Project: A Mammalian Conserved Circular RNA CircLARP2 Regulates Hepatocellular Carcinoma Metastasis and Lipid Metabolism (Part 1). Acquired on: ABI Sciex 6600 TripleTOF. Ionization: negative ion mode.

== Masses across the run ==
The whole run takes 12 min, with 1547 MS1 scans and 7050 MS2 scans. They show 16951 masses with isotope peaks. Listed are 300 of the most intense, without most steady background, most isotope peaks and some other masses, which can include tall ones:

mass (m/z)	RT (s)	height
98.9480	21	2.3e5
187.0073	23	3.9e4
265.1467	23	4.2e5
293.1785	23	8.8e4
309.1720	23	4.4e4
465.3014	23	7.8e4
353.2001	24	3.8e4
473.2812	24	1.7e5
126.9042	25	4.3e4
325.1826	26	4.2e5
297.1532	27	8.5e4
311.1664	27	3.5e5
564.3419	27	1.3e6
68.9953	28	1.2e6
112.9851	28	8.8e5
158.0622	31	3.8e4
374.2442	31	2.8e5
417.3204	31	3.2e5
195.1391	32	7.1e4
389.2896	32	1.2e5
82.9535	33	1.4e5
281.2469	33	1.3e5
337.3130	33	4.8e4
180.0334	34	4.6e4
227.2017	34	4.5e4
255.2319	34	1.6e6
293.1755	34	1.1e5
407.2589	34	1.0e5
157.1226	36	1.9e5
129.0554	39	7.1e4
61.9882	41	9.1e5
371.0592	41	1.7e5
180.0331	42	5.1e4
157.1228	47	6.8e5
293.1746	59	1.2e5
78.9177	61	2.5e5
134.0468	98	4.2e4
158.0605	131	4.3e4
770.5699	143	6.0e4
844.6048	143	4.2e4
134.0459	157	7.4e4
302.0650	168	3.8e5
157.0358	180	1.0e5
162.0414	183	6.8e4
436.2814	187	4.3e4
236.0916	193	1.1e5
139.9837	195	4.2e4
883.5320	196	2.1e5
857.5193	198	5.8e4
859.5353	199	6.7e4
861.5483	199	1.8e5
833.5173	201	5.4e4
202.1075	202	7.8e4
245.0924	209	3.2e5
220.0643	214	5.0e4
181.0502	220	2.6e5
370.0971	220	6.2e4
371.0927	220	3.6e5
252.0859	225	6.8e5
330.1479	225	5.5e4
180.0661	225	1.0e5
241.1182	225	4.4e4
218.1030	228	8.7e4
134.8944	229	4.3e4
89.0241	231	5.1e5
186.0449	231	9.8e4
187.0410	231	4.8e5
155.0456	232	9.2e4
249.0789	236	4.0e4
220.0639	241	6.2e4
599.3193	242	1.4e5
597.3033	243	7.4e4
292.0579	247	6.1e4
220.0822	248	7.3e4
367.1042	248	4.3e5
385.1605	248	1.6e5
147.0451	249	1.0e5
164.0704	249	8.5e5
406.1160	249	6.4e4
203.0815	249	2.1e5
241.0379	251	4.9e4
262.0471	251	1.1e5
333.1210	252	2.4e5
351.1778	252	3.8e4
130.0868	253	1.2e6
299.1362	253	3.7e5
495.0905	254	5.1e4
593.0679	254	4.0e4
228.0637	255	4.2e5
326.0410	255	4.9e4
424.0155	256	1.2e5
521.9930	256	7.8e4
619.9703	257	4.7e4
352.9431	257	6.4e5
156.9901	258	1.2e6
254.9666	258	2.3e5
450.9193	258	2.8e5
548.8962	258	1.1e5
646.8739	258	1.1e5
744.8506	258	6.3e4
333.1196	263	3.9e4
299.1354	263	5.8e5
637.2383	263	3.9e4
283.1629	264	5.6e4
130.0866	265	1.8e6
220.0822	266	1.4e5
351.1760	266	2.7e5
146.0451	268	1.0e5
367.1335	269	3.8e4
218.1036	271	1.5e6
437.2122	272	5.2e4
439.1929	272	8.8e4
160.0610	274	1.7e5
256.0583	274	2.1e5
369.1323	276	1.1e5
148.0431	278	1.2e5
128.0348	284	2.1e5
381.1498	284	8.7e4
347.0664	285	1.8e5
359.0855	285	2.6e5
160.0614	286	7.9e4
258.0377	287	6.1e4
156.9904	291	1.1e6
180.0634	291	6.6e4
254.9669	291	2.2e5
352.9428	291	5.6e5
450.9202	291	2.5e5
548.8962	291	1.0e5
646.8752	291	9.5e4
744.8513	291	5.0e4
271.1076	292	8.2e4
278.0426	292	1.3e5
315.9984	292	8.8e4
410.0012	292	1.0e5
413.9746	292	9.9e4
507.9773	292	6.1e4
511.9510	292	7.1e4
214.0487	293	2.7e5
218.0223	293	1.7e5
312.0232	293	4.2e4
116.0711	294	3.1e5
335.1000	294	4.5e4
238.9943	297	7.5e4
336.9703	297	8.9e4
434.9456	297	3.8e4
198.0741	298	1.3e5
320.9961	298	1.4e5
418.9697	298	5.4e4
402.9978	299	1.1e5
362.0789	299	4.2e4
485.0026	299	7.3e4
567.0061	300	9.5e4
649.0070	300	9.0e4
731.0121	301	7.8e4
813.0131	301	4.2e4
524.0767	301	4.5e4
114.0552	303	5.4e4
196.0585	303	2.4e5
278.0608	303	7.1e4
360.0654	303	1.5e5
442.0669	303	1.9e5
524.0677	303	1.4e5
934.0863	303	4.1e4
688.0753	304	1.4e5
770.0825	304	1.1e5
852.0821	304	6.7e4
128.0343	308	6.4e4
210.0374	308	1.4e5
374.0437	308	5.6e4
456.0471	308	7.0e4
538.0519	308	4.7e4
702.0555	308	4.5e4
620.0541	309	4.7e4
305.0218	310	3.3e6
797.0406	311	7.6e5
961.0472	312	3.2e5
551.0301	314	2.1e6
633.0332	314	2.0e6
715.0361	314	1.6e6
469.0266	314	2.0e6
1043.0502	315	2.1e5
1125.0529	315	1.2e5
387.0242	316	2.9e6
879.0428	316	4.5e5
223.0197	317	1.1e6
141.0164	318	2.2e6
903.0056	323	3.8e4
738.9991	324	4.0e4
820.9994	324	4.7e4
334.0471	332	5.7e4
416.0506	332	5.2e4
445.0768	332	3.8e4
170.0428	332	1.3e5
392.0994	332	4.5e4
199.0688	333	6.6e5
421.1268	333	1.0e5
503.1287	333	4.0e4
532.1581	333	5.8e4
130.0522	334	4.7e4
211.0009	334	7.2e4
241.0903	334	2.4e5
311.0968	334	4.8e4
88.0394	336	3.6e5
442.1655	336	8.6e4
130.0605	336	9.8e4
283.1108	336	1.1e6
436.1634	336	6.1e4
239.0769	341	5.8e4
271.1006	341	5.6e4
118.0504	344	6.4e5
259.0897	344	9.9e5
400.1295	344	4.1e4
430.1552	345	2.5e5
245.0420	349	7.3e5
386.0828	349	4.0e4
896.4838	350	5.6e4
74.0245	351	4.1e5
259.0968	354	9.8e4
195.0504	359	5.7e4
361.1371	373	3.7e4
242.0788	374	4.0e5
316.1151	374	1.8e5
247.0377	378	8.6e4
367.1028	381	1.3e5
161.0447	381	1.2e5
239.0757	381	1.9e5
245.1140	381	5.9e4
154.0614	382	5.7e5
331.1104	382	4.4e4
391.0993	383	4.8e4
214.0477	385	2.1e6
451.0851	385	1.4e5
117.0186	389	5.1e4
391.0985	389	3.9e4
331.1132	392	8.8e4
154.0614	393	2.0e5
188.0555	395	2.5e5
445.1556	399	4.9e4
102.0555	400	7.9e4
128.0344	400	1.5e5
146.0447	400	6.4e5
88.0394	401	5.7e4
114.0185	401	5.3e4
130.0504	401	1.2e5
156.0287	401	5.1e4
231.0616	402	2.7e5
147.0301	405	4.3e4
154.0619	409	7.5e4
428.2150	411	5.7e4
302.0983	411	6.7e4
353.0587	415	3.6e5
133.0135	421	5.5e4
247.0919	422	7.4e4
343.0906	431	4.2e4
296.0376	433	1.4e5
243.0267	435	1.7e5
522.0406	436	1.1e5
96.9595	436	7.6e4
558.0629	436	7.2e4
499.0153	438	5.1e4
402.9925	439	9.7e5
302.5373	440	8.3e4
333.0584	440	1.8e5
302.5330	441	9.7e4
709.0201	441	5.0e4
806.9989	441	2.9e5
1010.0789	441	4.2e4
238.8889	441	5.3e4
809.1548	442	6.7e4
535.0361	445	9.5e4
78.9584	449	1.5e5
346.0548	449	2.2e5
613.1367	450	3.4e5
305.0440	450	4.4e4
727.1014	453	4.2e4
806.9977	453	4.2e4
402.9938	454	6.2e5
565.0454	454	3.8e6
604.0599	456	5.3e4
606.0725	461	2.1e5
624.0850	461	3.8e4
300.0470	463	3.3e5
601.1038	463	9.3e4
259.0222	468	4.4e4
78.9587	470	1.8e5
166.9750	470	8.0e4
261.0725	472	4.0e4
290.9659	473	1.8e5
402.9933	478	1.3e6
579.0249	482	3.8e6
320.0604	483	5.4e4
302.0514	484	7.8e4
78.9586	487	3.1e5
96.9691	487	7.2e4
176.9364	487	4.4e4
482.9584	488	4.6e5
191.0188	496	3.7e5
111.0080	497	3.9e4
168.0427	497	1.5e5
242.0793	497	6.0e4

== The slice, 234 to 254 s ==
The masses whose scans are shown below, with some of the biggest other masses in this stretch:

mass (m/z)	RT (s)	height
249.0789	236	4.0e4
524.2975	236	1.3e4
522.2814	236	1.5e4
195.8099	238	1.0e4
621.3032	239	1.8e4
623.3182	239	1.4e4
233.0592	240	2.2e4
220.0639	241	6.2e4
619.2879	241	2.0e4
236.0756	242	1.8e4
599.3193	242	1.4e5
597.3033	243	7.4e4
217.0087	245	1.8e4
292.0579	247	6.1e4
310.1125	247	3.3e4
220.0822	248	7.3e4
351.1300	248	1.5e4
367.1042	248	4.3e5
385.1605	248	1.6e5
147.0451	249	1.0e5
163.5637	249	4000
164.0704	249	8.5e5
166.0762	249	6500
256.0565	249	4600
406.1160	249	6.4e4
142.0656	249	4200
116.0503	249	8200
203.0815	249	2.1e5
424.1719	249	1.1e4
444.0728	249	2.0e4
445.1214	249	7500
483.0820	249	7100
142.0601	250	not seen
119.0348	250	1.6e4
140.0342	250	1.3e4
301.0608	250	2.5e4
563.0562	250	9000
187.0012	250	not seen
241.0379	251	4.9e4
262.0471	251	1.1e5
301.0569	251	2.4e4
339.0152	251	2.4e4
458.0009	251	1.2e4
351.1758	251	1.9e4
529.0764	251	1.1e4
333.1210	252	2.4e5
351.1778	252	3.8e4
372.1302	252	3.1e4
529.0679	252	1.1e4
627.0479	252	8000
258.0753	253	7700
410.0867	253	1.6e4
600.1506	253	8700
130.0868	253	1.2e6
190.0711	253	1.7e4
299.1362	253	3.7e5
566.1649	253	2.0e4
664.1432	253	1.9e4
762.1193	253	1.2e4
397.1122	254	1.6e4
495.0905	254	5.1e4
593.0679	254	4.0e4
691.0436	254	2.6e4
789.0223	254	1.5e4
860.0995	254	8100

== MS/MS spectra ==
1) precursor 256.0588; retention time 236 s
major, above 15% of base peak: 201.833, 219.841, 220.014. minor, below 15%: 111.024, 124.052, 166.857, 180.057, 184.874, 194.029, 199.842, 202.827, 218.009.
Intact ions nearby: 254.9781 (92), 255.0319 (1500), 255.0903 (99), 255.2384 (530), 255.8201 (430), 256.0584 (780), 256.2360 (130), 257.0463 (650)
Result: Tentative composition C8H15ClNO6-. A better scan would help confirm this. Some main peaks are unassigned, so the spectrum may be mixed.

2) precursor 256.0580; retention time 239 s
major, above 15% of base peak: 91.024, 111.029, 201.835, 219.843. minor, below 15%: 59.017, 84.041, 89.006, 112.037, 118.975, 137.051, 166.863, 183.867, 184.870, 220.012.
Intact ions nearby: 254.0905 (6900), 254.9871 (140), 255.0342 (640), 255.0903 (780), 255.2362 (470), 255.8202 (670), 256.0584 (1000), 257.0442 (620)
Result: Tentative composition C8H15ClNO6-. A better scan would help confirm this. Some main peaks are unassigned, so the spectrum may be mixed.

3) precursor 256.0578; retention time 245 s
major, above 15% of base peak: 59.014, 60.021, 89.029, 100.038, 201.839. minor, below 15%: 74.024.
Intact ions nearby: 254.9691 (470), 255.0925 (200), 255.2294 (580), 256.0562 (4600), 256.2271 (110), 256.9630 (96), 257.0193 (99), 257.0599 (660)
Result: Tentative composition C8H15ClNO6-. Estimated probability 0.71. Likely class: Organooxygen compounds. A better scan would help confirm this.
Peak assignments: 74.024: C2H4NO2-; 59.014: C2H3O2-

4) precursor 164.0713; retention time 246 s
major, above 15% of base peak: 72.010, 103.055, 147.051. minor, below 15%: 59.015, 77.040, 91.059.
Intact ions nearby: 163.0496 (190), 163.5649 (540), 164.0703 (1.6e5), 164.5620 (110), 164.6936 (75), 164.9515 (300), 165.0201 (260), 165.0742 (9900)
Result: [M-H]- of C9H11NO2, probably Phenylalanine, NC(Cc1ccccc1)C(=O)O. Estimated probability 0.72.
Peak assignments: 103.055: C8H7-; 77.040: C6H5- (*c1ccccc1); 72.010: C2H2NO2-
Candidates for C9H11NO2 [M-H]-, with the chance of each: Phenylalanine, NC(Cc1ccccc1)C(=O)O: 0.72; 2-amino-2-cyclohepta-1,4,6-trien-1-ylacetic acid, NC(C(=O)O)C1=CCC=CC=C1: 0.06; C=C1C=CC=C1CC(N)C(=O)O (in silico): 0.03; not listed: 0.19

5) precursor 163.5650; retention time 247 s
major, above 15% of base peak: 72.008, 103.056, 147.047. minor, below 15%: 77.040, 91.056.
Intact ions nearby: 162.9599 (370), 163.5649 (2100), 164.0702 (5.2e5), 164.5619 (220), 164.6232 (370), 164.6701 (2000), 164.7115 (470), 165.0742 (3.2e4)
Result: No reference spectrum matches. Formula: undetermined. The spectrum may be mixed.

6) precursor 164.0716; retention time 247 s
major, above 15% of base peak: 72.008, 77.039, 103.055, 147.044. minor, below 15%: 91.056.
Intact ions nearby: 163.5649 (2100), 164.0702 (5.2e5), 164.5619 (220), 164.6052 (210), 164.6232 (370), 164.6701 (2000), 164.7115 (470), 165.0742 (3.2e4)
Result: The ion is C9H10NO2-. Estimated probability 1.00. Likely class: Carboxylic acids and derivatives.
Peak assignments: 147.044: C9H7O2-; 103.055: C8H7-; 91.056: C7H7-; 77.039: C6H5-; 72.008: C2H2NO2-

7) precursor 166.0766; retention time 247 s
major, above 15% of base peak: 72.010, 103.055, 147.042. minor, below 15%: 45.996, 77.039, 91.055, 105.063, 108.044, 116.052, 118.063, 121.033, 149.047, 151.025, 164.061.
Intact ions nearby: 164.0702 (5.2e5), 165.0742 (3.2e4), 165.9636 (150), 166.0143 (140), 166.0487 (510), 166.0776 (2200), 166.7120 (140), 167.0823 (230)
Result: [M-H]- of C9H11NO2; best candidate, uncertain: Phenylalanine, NC(Cc1ccccc1)C(=O)O. What was isolated is the M+2 isotope of that ion. Estimated probability 0.64. The spectrum may be mixed.

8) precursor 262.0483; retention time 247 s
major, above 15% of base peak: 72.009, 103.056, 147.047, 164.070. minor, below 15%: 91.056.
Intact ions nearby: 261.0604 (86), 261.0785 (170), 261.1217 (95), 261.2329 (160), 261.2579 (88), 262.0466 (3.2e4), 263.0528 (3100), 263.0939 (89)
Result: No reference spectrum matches. Tentative formulas, best first: C8H12N3O5S-, score 0.22. Small ions: 103.056 C8H7-, 72.009 C2H2NO2-.

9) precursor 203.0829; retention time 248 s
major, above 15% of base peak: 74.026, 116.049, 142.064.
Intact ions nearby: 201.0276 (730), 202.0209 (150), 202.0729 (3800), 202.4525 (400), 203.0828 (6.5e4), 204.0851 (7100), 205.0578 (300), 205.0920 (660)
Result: [M-H]- of Tryptophan (C11H12N2O2); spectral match. NC(Cc1c[nH]c2ccccc12)C(=O)O. (Organoheterocyclic compounds > Indoles and derivatives).
Peak assignments: 74.026: C2H4NO2- glycinate

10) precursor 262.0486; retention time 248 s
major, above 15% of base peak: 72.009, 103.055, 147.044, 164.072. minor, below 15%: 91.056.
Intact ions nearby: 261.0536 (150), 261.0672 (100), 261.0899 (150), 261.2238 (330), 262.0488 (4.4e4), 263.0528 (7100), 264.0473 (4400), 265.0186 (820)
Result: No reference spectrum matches. Tentative formulas, best first: C10H13ClNO5-, score 0.11. Mass differences fit H3PO4 to 164.072. Small ions: 72.009 C2H2NO2-.

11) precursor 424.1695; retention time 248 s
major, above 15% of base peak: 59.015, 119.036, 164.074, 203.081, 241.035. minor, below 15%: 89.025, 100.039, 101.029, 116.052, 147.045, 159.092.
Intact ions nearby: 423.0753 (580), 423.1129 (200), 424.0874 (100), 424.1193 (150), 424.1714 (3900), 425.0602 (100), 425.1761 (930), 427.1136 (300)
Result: Tentative composition C19H26N3O8-. Estimated probability 0.67.
Peak assignments: 241.035: C10H9O7-; 203.081: C11H11N2O2-; 159.092: C10H11N2-; 147.045: C9H7O2-; 119.036: C4H7O4-; 116.052: C8H6N-; 100.039: C4H6NO2-; 89.025: C3H5O3-

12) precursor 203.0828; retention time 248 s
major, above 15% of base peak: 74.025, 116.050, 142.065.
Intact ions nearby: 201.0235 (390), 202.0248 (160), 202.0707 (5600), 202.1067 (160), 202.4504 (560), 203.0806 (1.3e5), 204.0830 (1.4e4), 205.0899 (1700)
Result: C11H12N2O2, seen as [M-H]-. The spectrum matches Tryptophan, NC(Cc1c[nH]c2ccccc12)C(=O)O (MSI level 2).
Peak assignments: 142.065: C10H8N-; 116.050: C8H6N- (*c1c[nH]c2ccccc12); 74.025: C2H4NO2- glycinate

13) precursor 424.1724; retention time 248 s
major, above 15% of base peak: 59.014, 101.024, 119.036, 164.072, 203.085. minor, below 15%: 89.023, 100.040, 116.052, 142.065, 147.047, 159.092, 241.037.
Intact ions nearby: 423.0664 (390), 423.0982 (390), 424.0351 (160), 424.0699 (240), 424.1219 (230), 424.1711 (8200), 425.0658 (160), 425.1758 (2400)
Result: Tentative composition C19H26N3O8-. Estimated probability 0.67.
Peak assignments: 241.037: C10H9O7-; 203.085: C16H11-; 164.072: C9H10NO2-; 159.092: C10H11N2-; 142.065: C10H8N-; 119.036: C4H7O4-; 116.052: C8H6N-; 101.024: C4H5O3-; 100.040: C4H6NO2-; 59.014: C2H3O2-

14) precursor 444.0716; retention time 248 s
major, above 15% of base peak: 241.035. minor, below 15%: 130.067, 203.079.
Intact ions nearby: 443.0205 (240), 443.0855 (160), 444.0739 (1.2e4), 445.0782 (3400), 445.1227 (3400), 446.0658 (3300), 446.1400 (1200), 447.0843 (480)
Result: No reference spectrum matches. Tentative formulas, best first: C24H14NO8-, score 0.72. Top candidate: [M-H]- of C24H15NO8. Small ions: 130.067 C9H8N-.

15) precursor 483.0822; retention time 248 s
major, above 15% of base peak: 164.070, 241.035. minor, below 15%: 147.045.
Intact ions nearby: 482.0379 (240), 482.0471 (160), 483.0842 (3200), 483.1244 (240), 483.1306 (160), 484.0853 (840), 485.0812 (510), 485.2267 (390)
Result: The ion at 241.035 would be the monomer if this is a proton-bound dimer. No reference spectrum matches. Tentative formulas, best first: C18H19N4O10S-, score 0.15.

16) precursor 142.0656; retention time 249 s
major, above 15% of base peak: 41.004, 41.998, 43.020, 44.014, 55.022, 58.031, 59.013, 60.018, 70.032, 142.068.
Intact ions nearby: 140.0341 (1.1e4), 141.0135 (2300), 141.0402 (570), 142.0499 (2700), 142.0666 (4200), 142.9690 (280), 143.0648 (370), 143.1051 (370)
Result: Tentative composition C10H8N-. Possibly formed in the source. Some main peaks are unassigned, so the spectrum may be mixed.

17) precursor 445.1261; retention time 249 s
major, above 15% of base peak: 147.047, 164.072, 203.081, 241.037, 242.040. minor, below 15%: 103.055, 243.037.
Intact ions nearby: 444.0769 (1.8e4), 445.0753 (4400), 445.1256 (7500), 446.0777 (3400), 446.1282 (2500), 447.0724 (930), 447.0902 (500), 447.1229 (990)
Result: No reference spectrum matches. Tentative formulas, best first: C22H25N2O4S2-, score 0.16.

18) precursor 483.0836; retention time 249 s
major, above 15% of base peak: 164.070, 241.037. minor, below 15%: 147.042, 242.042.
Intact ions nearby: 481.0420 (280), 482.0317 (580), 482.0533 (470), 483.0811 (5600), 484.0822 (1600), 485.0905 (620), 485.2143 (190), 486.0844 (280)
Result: The ion at 241.037 would be the monomer if this is a proton-bound dimer. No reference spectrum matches. Tentative formulas, best first: C26H15N2O8-, score 0.08.

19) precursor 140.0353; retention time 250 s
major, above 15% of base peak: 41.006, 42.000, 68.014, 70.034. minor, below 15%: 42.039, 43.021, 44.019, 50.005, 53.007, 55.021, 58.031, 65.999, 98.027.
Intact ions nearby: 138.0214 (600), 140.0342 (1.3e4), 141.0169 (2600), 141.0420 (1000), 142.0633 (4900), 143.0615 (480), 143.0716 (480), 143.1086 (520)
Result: Likely formula C6H7NO3 ([M-H]-, ion C6H6NO3-). Some main peaks are unassigned, so the spectrum may be mixed.

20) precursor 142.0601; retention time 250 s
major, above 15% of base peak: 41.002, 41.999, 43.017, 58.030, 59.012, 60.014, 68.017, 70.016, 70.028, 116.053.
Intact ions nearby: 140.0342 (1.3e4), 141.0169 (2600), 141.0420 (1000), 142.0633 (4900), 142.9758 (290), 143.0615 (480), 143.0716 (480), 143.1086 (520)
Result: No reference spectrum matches. Formula: undetermined. Small ions: 58.030 C2H4NO-, 41.002 C2HO-.

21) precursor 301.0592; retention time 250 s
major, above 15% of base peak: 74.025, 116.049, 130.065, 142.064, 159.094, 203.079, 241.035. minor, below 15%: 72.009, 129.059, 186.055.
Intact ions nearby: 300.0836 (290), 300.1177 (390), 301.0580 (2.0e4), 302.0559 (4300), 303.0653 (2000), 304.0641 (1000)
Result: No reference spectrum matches. Tentative formulas, best first: C10H13ClF3N2O3-, score 0.25. Small ions: 74.025 C2H4NO2-. Commonly read as 74.025 (glycinate), though other structures fit.

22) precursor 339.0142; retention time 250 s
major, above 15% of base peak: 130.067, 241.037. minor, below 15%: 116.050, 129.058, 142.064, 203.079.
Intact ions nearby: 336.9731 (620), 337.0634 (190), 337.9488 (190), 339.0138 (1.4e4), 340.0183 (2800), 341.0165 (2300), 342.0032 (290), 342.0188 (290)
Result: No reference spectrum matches. Tentative formulas, best first: C9H13N2O8P2-, score 0.23. Mass differences fit H3PO4 to 241.037. Small ions: 130.067 C9H8N-, 116.050 C8H6N-.

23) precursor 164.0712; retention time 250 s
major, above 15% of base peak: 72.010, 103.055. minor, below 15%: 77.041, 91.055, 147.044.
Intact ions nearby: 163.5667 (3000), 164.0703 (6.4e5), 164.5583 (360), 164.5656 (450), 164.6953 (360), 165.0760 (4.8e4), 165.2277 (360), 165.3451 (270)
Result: The ion is C9H10NO2-. Estimated probability 1.00. Likely class: Carboxylic acids and derivatives.
Peak assignments: 147.044: C9H7O2-; 103.055: C8H7-; 91.055: C7H7-; 72.010: C2H2NO2-

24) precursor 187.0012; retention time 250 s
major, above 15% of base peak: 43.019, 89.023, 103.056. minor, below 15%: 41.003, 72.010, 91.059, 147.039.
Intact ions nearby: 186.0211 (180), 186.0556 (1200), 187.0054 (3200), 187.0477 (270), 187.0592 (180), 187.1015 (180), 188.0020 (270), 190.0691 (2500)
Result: Tentative composition C8H4NaO4-. Another ion of the same compound would help confirm this. Some main peaks are unassigned, so the spectrum may be mixed.

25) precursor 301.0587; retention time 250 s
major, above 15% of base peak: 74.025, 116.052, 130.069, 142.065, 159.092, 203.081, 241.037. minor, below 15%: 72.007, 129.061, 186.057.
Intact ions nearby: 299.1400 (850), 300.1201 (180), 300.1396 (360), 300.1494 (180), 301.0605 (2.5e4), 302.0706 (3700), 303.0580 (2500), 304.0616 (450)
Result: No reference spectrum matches. Tentative formulas, best first: C10H13ClF3N2O3-, score 0.27. Mass differences fit C2H4O2 to 241.037, H3PO4 to 203.081. Small ions: 74.025 C2H4NO2-. Commonly read as 74.025 (glycinate), though other structures fit.

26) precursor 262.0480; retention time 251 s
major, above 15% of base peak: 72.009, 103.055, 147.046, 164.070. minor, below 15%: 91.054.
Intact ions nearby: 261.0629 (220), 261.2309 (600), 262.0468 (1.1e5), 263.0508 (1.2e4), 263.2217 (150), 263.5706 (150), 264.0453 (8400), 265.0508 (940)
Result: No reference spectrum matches. Tentative formulas, best first: C9H13NO6P-, score 0.84; C10H13ClNO5-, score 0.14. Top candidate: [M-H]- of C9H14NO6P. Under C9H13NO6P-: fragment formulas: 164.070 C9H10NO2-, 103.055 C8H7-, 72.009 C2H2NO2-. Mass differences fit H3PO4 to 164.070.

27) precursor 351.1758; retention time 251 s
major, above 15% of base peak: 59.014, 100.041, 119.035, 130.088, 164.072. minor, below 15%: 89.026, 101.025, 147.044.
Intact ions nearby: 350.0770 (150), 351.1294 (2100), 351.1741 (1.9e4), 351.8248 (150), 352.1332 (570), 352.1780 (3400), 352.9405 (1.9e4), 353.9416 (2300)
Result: Tentative composition C14H27N2O8-. Estimated probability 0.52.
Peak assignments: 164.072: C9H10NO2-; 147.044: C9H7O2-; 130.088: C6H12NO2-; 119.035: C4H7O4-; 101.025: C4H5O3-; 100.041: C4H6NO2-; 89.026: C3H5O3-; 59.014: C2H3O2-

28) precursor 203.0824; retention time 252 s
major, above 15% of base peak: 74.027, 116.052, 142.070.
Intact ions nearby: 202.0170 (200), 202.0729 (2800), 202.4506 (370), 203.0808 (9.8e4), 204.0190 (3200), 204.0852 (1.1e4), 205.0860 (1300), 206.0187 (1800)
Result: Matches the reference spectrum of Tryptophan. Formula C11H12N2O2, ion [M-H]-, structure NC(Cc1c[nH]c2ccccc12)C(=O)O. Compound class: Organoheterocyclic compounds / Indoles and derivatives.
Peak assignments: 116.052: C8H6N- (*c1c[nH]c2ccccc12)

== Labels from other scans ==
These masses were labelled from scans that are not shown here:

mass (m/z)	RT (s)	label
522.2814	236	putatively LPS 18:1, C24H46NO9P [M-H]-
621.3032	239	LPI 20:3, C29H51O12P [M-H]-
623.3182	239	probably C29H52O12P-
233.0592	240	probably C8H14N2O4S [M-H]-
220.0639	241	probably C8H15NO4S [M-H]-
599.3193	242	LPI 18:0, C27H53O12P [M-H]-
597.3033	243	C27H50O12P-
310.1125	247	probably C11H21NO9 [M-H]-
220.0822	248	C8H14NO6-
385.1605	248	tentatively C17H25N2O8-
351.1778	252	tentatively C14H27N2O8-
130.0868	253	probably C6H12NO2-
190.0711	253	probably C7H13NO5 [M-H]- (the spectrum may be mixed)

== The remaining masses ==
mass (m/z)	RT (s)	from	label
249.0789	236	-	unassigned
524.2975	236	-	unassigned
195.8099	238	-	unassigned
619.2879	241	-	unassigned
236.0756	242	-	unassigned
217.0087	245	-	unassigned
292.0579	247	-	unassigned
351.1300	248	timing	probably [2M+Na-2H]- of the molecule that gives 164.0704 (likely Phenylalanine)
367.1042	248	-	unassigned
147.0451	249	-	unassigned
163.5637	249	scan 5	unassigned
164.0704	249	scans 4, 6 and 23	likely Phenylalanine, C9H11NO2 [M-H]-
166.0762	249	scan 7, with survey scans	probably an isotope peak of 164.0704
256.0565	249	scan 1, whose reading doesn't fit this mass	unassigned
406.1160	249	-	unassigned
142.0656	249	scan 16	tentatively C10H8N- (the spectrum may be mixed)
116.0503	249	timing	probably an in-source fragment of the molecule that gives 424.1719 (tentatively C19H26N3O8-)
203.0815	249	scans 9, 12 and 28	putatively Tryptophan, C11H12N2O2 [M-H]-
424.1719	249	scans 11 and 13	tentatively C19H26N3O8-
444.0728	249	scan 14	unassigned
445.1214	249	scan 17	unassigned
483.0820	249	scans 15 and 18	unassigned
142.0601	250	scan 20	unassigned
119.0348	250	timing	probably an in-source fragment of the molecule that gives 424.1719 (tentatively C19H26N3O8-)
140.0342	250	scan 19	probably C6H7NO3 [M-H]- (the spectrum may be mixed)
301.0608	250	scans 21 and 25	unassigned
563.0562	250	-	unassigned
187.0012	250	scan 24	tentatively C8H4NaO4- (the spectrum may be mixed) (not in the survey scan, so doubtful)
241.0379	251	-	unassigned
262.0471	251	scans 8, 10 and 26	unassigned
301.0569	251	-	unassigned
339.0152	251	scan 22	unassigned
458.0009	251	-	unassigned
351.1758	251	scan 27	tentatively C14H27N2O8-
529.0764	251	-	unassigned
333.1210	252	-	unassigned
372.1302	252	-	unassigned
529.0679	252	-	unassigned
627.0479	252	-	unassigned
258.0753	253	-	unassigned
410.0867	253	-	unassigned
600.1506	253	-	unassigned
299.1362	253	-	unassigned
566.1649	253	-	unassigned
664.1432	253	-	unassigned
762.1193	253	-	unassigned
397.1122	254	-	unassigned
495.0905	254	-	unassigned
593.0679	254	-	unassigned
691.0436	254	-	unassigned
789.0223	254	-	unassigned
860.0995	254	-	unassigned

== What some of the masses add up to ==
- At 249 s, 2 masses probably come from one molecule, likely Phenylalanine (C9H11NO2): 164.0704 [M-H]- and 351.1300 [2M+Na-2H]-.